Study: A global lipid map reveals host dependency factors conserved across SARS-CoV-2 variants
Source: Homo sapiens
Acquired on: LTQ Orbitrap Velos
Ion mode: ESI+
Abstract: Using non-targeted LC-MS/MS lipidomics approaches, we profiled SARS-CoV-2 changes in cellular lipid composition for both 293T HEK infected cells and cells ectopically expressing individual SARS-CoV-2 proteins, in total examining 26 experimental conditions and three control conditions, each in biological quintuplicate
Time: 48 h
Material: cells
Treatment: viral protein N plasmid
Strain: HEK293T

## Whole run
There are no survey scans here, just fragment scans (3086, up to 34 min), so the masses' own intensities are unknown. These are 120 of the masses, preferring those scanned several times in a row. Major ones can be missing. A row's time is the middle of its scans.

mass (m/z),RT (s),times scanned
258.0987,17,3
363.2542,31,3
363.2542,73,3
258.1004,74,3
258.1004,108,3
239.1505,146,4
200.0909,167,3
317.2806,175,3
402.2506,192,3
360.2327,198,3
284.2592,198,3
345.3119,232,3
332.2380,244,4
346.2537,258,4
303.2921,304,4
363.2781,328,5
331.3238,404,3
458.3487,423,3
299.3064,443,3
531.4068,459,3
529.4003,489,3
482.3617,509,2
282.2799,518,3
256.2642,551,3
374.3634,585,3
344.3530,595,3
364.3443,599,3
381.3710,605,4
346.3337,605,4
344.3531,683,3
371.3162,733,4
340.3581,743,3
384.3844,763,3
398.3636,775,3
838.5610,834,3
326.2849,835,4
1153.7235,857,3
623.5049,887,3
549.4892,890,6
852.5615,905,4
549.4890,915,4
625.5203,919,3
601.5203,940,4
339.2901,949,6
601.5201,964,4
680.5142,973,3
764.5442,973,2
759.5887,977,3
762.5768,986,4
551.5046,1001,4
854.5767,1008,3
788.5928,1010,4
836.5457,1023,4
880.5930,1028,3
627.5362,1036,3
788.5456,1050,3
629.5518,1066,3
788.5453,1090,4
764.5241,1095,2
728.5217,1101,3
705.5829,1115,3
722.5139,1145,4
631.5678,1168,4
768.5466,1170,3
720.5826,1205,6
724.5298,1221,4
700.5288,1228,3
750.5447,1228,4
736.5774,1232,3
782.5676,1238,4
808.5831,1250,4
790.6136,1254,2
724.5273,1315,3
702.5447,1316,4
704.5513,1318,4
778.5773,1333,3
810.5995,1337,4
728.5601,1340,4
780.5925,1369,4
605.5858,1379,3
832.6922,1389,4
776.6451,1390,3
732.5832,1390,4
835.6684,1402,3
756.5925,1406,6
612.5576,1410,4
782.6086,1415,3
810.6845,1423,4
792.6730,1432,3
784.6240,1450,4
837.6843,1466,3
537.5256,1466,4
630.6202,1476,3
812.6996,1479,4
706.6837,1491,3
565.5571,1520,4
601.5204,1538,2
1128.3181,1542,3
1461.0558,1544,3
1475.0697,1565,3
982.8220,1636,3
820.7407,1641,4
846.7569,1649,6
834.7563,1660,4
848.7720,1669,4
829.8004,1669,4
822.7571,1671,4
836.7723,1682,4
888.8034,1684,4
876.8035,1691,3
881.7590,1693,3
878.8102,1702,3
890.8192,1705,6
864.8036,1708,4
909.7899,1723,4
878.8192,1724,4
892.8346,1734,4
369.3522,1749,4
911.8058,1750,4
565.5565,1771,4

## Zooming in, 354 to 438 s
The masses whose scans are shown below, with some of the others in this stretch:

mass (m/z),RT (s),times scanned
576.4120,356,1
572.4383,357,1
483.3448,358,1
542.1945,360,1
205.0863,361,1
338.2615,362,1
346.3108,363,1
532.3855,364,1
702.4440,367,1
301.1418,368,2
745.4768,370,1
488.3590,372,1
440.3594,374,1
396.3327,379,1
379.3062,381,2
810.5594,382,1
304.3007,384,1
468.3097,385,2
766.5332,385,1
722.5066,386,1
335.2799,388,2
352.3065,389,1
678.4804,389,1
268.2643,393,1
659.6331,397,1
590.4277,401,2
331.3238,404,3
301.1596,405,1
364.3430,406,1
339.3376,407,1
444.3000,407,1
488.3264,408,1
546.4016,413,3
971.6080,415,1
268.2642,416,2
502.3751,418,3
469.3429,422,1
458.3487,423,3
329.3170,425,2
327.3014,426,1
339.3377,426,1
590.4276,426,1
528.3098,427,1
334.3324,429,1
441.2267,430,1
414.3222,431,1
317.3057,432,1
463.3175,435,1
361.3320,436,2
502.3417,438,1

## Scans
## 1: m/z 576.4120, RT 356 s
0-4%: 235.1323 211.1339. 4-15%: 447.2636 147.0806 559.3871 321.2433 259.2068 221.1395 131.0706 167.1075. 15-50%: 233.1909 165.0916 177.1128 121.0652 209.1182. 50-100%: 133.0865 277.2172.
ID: Ion formula C30H58NO9+; adduct and structure open.
Peaks: m/z 559.3871 C30H55O9+; m/z 277.2172 C18H29O2+; m/z 259.2068 C18H27O+; m/z 233.1909 C16H25O+; m/z 221.1395 C10H21O5+; m/z 209.1182 C12H17O3+; m/z 177.1128 C8H17O4+; m/z 167.1075 C10H15O2+; m/z 165.0916 C10H13O2+; m/z 147.0806 C10H11O+; m/z 133.0865 C6H13O3+; m/z 131.0706 C6H11O3+; m/z 121.0652 C8H9O+

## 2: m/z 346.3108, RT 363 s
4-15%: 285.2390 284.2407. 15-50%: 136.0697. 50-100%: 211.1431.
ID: Tentative composition C23H40NO+. Some main peaks are unassigned, so the spectrum may be mixed.

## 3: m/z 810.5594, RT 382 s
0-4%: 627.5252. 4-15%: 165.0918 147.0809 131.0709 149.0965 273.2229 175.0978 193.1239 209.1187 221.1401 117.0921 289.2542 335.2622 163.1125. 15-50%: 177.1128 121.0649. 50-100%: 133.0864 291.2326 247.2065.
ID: Tentatively CCCCCCCCCc1ccc(OCCOCCOCCOCCOCCOCCOCCOCCOCCOCCOCCOCCOCCO)cc1 or a related isomer (C41H76O14, [M+NH4]+). Class: Phenol ethers.
Candidates for C41H76O14 [M+NH4]+, with the chance of each: CCCCCCCCCc1ccc(OCCOCCOCCOCCOCCOCCOCCOCCOCCOCCOCCOCCOCCO)cc1, p=38%; CCC(C)CCC(CC)c1ccc(OCCOCCOCCOCCOCCOCCOCCOCCOCCOCCOCCOCCOCCO)cc1, p=6%; CCCCCCC(C)(C)c1ccc(OCCOCCOCCOCCOCCOCCOCCOCCOCCOCCOCCOCCOCCO)cc1, p=5%; CCCCCC(C)(CC)c1ccc(OCCOCCOCCOCCOCCOCCOCCOCCOCCOCCOCCOCCOCCO)cc1, p=4%; something else, p=47%
Peaks: m/z 291.2326 C19H31O2+; m/z 289.2542 C20H33O+; m/z 273.2229 C19H29O+; m/z 247.2065 C17H27O+; m/z 209.1187 C12H17O3+; m/z 177.1128 C8H17O4+; m/z 175.0978 C8H15O4+; m/z 165.0918 C10H13O2+; m/z 163.1125 C11H15O+; m/z 149.0965 C10H13O+; m/z 147.0809 C10H11O+; m/z 133.0864 C6H13O3+; m/z 131.0709 C6H11O3+; m/z 121.0649 C8H9O+; m/z 117.0921 C6H13O2+

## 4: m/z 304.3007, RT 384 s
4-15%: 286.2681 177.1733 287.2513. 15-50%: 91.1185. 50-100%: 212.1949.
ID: Tentative composition C21H38N+. This scan alone may not settle the call. Some main peaks are unassigned, so the spectrum may be mixed.

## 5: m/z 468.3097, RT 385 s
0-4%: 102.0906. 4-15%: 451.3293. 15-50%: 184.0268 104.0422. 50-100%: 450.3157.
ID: Tentative composition C22H47NO7P+. This scan alone may not settle the call. Some main peaks are unassigned, so the spectrum may be mixed.

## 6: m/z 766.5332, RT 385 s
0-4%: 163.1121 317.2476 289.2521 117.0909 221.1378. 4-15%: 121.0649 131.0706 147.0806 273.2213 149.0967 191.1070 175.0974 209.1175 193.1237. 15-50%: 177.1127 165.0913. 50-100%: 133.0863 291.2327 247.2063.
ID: Tentatively CCCCCCCCCc1ccc(OCCOCCOCCOCCOCCOCCOCCOCCOCCOCCOCCOCCO)cc1 or a related isomer (C39H72O13, [M+NH4]+).
Candidates for C39H72O13 [M+NH4]+, with the chance of each: CCCCCCCCCc1ccc(OCCOCCOCCOCCOCCOCCOCCOCCOCCOCCOCCOCCO)cc1, p=36%; CCC(C)CCC(CC)c1ccc(OCCOCCOCCOCCOCCOCCOCCOCCOCCOCCOCCOCCO)cc1, p=4%; CCCCCCC(C)(C)c1ccc(OCCOCCOCCOCCOCCOCCOCCOCCOCCOCCOCCOCCO)cc1, p=3%; something else, p=57%
Peaks: m/z 291.2327 C19H31O2+; m/z 273.2213 C19H29O+; m/z 247.2063 C17H27O+; m/z 209.1175 C12H17O3+; m/z 193.1237 C12H17O2+; m/z 191.1070 C12H15O2+; m/z 177.1127 C8H17O4+; m/z 175.0974 C8H15O4+; m/z 165.0913 C10H13O2+; m/z 149.0967 C10H13O+; m/z 147.0806 C10H11O+; m/z 133.0863 C6H13O3+; m/z 131.0706 C6H11O3+; m/z 121.0649 C8H9O+

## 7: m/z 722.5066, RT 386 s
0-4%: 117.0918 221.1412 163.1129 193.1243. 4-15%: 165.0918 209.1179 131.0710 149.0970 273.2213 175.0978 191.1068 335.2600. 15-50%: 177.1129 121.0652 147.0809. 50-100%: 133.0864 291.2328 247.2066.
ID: Tentatively CCCCCCCCCc1ccc(OCCOCCOCCOCCOCCOCCOCCOCCOCCOCCOCCO)cc1 or a related isomer (C37H68O12, [M+NH4]+). Class: Phenol ethers.
Candidates for C37H68O12 [M+NH4]+, with the chance of each: CCCCCCCCCc1ccc(OCCOCCOCCOCCOCCOCCOCCOCCOCCOCCOCCO)cc1, p=39%; CCCCCCC(C)(C)c1ccc(OCCOCCOCCOCCOCCOCCOCCOCCOCCOCCOCCO)cc1, p=5%; CCC(C)CCC(CC)c1ccc(OCCOCCOCCOCCOCCOCCOCCOCCOCCOCCOCCO)cc1, p=5%; CCCCCC(C)(CC)c1ccc(OCCOCCOCCOCCOCCOCCOCCOCCOCCOCCOCCO)cc1, p=4%; something else, p=47%
Peaks: m/z 335.2600 C21H35O3+; m/z 291.2328 C19H31O2+; m/z 273.2213 C19H29O+; m/z 247.2066 C17H27O+; m/z 209.1179 C12H17O3+; m/z 191.1068 C12H15O2+; m/z 177.1129 C8H17O4+; m/z 175.0978 C8H15O4+; m/z 165.0918 C10H13O2+; m/z 149.0970 C10H13O+; m/z 147.0809 C10H11O+; m/z 133.0864 C6H13O3+; m/z 131.0710 C6H11O3+; m/z 121.0652 C8H9O+

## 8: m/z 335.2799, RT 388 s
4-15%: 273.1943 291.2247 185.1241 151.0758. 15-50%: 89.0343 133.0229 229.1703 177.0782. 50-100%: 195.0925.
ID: Ion formula C18H39O5+; adduct and structure open. This scan alone may not settle the call. Some main peaks are unassigned, so the spectrum may be mixed.

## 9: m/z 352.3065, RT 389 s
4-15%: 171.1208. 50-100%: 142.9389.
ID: Tentative composition C18H42NO5+. Another ion of the same compound would help confirm this. Some main peaks are unassigned, so the spectrum may be mixed.

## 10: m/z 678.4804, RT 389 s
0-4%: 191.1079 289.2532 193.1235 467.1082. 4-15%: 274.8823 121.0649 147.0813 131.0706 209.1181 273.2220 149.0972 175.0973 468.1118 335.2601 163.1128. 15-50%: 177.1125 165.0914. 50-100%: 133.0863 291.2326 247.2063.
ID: Tentatively CCCCCCCCCc1ccc(OCCOCCOCCOCCOCCOCCOCCOCCOCCOCCO)cc1 or a related isomer (C35H64O11, [M+NH4]+). Class: Phenol ethers.
Candidates for C35H64O11 [M+NH4]+, with the chance of each: CCCCCCCCCc1ccc(OCCOCCOCCOCCOCCOCCOCCOCCOCCOCCO)cc1, p=34%; CC(C)CC(C)CC(C)c1ccc(OCCOCCOCCOCCOCCOCCOCCOCCOCCOCCO)cc1, p=6%; CCC(C)CCC(CC)c1ccc(OCCOCCOCCOCCOCCOCCOCCOCCOCCOCCO)cc1, p=6%; CCCCCCC(C)(C)c1ccc(OCCOCCOCCOCCOCCOCCOCCOCCOCCOCCO)cc1, p=4%; CC(C)CCCCCCc1ccc(OCCOCCOCCOCCOCCOCCOCCOCCOCCOCCO)cc1, p=3%; something else, p=47%
Peaks: m/z 335.2601 C21H35O3+; m/z 291.2326 C19H31O2+; m/z 273.2220 C19H29O+; m/z 247.2063 C17H27O+; m/z 209.1181 C12H17O3+; m/z 177.1125 C8H17O4+; m/z 175.0973 C8H15O4+; m/z 165.0914 C10H13O2+; m/z 163.1128 C11H15O+; m/z 149.0972 C10H13O+; m/z 147.0813 C10H11O+; m/z 133.0863 C6H13O3+; m/z 131.0706 C6H11O3+; m/z 121.0649 C8H9O+

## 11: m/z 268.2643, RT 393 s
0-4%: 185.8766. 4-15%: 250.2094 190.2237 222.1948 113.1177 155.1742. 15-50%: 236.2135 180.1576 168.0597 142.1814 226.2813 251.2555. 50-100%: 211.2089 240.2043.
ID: Tentative composition C17H34NO+. This scan alone may not settle the call. Some main peaks are unassigned, so the spectrum may be mixed.

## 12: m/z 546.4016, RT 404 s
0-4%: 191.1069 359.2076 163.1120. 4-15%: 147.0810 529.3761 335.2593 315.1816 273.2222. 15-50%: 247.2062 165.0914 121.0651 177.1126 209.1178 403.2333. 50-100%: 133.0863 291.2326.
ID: Tentatively CCCCCCCCCc1ccc(OCCOCCOCCOCCOCCOCCOCCO)cc1 or a related isomer (C29H52O8, [M+NH4]+).
Candidates for C29H52O8 [M+NH4]+, with the chance of each: CCCCCCCCCc1ccc(OCCOCCOCCOCCOCCOCCOCCO)cc1, p=21%; CCCCCCC(C)(C)c1ccc(OCCOCCOCCOCCOCCOCCOCCO)cc1, p=17%; something else, p=62%
Peaks: m/z 529.3761 C29H53O8+; m/z 403.2333 C20H35O8+; m/z 315.1816 C16H27O6+; m/z 291.2326 C19H31O2+; m/z 273.2222 C19H29O+; m/z 247.2062 C17H27O+; m/z 209.1178 C12H17O3+; m/z 165.0914 C10H13O2+; m/z 147.0810 C10H11O+; m/z 121.0651 C8H9O+

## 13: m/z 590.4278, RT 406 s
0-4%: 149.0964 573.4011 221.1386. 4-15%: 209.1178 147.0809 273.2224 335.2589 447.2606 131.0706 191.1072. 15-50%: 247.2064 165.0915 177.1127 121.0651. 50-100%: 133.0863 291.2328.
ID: Tentatively CCCCCCCCCc1ccc(OCCOCCOCCOCCOCCOCCOCCOCCO)cc1 or a related isomer (C31H56O9, [M+NH4]+).
Candidates for C31H56O9 [M+NH4]+, with the chance of each: CCCCCCCCCc1ccc(OCCOCCOCCOCCOCCOCCOCCOCCO)cc1, p=32%; CCCCCCC(C)(C)c1ccc(OCCOCCOCCOCCOCCOCCOCCOCCO)cc1, p=6%; CCC(C)CCC(CC)c1ccc(OCCOCCOCCOCCOCCOCCOCCOCCO)cc1, p=4%; CCCCC(CCCC)c1ccc(OCCOCCOCCOCCOCCOCCOCCOCCO)cc1, p=4%; CCCCCC(C)(CC)c1ccc(OCCOCCOCCOCCOCCOCCOCCOCCO)cc1, p=3%; something else, p=51%
Peaks: m/z 447.2606 C22H39O9+; m/z 291.2328 C19H31O2+; m/z 273.2224 C19H29O+; m/z 247.2064 C17H27O+; m/z 209.1178 C12H17O3+; m/z 191.1072 C12H15O2+; m/z 165.0915 C10H13O2+; m/z 147.0809 C10H11O+; m/z 131.0706 C6H11O3+; m/z 121.0651 C8H9O+

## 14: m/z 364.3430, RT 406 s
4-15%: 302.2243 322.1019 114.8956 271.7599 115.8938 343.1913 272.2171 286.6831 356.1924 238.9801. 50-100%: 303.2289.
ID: Tentative composition C20H46NO4+. Another ion of the same compound would help confirm this. Some main peaks are unassigned, so the spectrum may be mixed.

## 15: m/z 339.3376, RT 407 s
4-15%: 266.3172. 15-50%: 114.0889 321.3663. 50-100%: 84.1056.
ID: Ion formula C21H43N2O+; adduct and structure open. This scan alone may not settle the call. Some main peaks are unassigned, so the spectrum may be mixed.

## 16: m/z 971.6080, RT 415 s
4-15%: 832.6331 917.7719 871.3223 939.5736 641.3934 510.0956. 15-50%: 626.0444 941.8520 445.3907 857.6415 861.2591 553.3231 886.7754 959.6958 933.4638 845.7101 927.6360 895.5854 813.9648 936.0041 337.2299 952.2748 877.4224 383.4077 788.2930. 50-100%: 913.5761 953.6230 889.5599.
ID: Tentative composition C50H87N2O16+. Another ion of the same compound would help confirm this.

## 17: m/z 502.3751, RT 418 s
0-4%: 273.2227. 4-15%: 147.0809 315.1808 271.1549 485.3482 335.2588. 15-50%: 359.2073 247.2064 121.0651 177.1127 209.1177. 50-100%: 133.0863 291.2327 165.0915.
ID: Tentatively CCCCCCCCCc1ccc(OCCOCCOCCOCCOCCOCCO)cc1 or a related isomer (C27H48O7, [M+NH4]+).
Candidates for C27H48O7 [M+NH4]+, with the chance of each: CCCCCCCCCc1ccc(OCCOCCOCCOCCOCCOCCO)cc1, p=37%; CCCCCCC(C)(C)c1ccc(OCCOCCOCCOCCOCCOCCO)cc1, p=29%; CCC(C)CCC(CC)c1ccc(OCCOCCOCCOCCOCCOCCO)cc1, p=4%; something else, p=30%
Peaks: m/z 485.3482 C27H49O7+; m/z 359.2073 C18H31O7+; m/z 315.1808 C16H27O6+; m/z 271.1549 C14H23O5+; m/z 247.2064 C17H27O+; m/z 209.1177 C12H17O3+; m/z 165.0915 C10H13O2+; m/z 147.0809 C10H11O+; m/z 121.0651 C8H9O+

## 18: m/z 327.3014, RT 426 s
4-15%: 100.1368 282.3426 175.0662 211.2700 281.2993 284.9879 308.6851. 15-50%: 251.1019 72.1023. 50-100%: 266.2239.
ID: Tentative composition C19H39N2O2+.

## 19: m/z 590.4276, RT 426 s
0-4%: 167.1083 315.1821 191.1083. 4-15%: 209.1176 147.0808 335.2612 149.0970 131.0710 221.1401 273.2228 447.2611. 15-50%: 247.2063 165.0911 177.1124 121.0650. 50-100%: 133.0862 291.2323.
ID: Tentatively CCCCCCCCCc1ccc(OCCOCCOCCOCCOCCOCCOCCOCCO)cc1 or a related isomer (C31H56O9, [M+NH4]+).
Candidates for C31H56O9 [M+NH4]+, with the chance of each: CCCCCCCCCc1ccc(OCCOCCOCCOCCOCCOCCOCCOCCO)cc1, p=29%; CCC(C)CCC(CC)c1ccc(OCCOCCOCCOCCOCCOCCOCCOCCO)cc1, p=4%; CCCCCCC(C)(C)c1ccc(OCCOCCOCCOCCOCCOCCOCCOCCO)cc1, p=4%; CCCCC(CCCC)c1ccc(OCCOCCOCCOCCOCCOCCOCCOCCO)cc1, p=3%; something else, p=60%
Peaks: m/z 447.2611 C22H39O9+; m/z 291.2323 C19H31O2+; m/z 273.2228 C19H29O+; m/z 247.2063 C17H27O+; m/z 209.1176 C12H17O3+; m/z 165.0911 C10H13O2+; m/z 149.0970 C10H13O+; m/z 147.0808 C10H11O+; m/z 131.0710 C6H11O3+; m/z 121.0650 C8H9O+

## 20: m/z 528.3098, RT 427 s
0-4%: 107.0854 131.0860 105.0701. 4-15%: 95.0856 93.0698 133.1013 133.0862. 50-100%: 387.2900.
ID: Level 3: LPE 22:5 | C27H46NO7P | [M+H]+. The chain is known only by its carbons and double bonds.
Peaks: m/z 387.2900 C25H39O3+; m/z 133.1013 C10H13+; m/z 95.0856 C7H11+; m/z 93.0698 C7H9+

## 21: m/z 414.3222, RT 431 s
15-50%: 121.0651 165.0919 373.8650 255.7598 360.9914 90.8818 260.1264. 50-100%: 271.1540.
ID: Ion formula C23H44NO5+; adduct and structure open.
Peaks: m/z 271.1540 C14H23O5+; m/z 165.0919 C10H13O2+; m/z 121.0651 C8H9O+

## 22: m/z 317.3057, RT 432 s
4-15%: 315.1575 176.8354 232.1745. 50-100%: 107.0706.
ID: Tentative composition C19H41O3+.
Peaks: m/z 107.0706 C4H11O3+

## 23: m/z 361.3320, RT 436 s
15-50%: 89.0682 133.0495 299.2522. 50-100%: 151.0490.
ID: Ion formula C21H45O4+; adduct and structure open. This scan alone may not settle the call. Some main peaks are unassigned, so the spectrum may be mixed.

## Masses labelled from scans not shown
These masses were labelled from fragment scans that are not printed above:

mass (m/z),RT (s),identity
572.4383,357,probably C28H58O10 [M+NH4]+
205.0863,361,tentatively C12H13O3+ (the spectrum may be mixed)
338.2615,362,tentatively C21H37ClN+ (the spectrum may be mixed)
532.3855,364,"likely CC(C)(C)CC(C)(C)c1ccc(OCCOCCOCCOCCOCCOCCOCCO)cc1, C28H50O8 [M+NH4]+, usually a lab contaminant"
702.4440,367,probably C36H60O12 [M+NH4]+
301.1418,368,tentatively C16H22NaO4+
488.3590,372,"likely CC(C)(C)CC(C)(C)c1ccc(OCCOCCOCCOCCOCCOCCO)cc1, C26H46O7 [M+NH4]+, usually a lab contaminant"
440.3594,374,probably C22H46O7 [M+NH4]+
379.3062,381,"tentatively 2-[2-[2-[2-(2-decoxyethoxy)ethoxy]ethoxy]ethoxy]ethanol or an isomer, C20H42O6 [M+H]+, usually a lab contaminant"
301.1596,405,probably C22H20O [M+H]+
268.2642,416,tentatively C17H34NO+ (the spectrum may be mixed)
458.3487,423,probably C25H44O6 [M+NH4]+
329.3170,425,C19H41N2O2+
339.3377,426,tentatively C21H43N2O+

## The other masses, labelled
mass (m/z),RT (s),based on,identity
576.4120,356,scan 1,"C30H58NO9+, in a PEG-type series, so probably a contaminant"
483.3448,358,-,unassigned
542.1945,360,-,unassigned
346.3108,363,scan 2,tentatively C23H40NO+ (the spectrum may be mixed)
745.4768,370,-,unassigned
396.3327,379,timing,"probably [M+NH4]+ of the molecule that gives 379.3062 (C20H42O6), usually a lab contaminant"
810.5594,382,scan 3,"tentatively CCCCCCCCCc1ccc(OCCOCCOCCOCCOCCOCCOCCOCCOCCOCCOCCOCCOCCO)cc1 or an isomer, C41H76O14 [M+NH4]+, usually a lab contaminant"
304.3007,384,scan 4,tentatively C21H38N+ (the spectrum may be mixed)
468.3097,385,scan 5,tentatively C22H47NO7P+ (the spectrum may be mixed)
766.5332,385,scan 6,"tentatively CCCCCCCCCc1ccc(OCCOCCOCCOCCOCCOCCOCCOCCOCCOCCOCCOCCO)cc1 or an isomer, C39H72O13 [M+NH4]+, usually a lab contaminant"
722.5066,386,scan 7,"tentatively CCCCCCCCCc1ccc(OCCOCCOCCOCCOCCOCCOCCOCCOCCOCCOCCO)cc1 or an isomer, C37H68O12 [M+NH4]+, usually a lab contaminant"
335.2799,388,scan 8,probably C18H39O5+ (the spectrum may be mixed)
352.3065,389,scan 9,tentatively C18H42NO5+ (the spectrum may be mixed)
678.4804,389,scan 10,"tentatively CCCCCCCCCc1ccc(OCCOCCOCCOCCOCCOCCOCCOCCOCCOCCO)cc1 or an isomer, C35H64O11 [M+NH4]+, usually a lab contaminant"
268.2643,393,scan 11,tentatively C17H34NO+ (the spectrum may be mixed)
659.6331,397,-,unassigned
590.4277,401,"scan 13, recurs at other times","tentatively CCCCCCCCCc1ccc(OCCOCCOCCOCCOCCOCCOCCOCCO)cc1 or an isomer, C31H56O9 [M+NH4]+, usually a lab contaminant (perhaps background, or a peak's tail)"
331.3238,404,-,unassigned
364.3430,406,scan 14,tentatively C20H46NO4+ (the spectrum may be mixed)
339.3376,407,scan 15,probably C21H43N2O+ (the spectrum may be mixed)
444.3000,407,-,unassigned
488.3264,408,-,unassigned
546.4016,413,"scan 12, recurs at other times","tentatively CCCCCCCCCc1ccc(OCCOCCOCCOCCOCCOCCOCCO)cc1 or an isomer, C29H52O8 [M+NH4]+, usually a lab contaminant (perhaps background, or a peak's tail)"
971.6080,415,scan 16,tentatively C50H87N2O16+
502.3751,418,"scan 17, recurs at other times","tentatively CCCCCCCCCc1ccc(OCCOCCOCCOCCOCCOCCO)cc1 or an isomer, C27H48O7 [M+NH4]+, usually a lab contaminant (perhaps background, or a peak's tail)"
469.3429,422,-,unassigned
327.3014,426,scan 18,tentatively C19H39N2O2+
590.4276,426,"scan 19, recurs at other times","tentatively CCCCCCCCCc1ccc(OCCOCCOCCOCCOCCOCCOCCOCCO)cc1 or an isomer, C31H56O9 [M+NH4]+, usually a lab contaminant (perhaps background, or a peak's tail)"
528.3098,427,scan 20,"LPE 22:5, C27H46NO7P [M+H]+"
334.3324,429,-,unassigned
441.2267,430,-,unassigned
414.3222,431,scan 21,C23H44NO5+
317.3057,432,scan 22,tentatively C19H41O3+
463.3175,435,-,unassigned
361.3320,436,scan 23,probably C21H45O4+ (the spectrum may be mixed)
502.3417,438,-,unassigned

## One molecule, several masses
- At 381 s, 2 masses probably come from one molecule, tentatively 2-[2-[2-[2-(2-decoxyethoxy)ethoxy]ethoxy]ethoxy]ethanol or an isomer (C20H42O6), usually a lab contaminant: 379.3062 [M+H]+ and 396.3327 [M+NH4]+.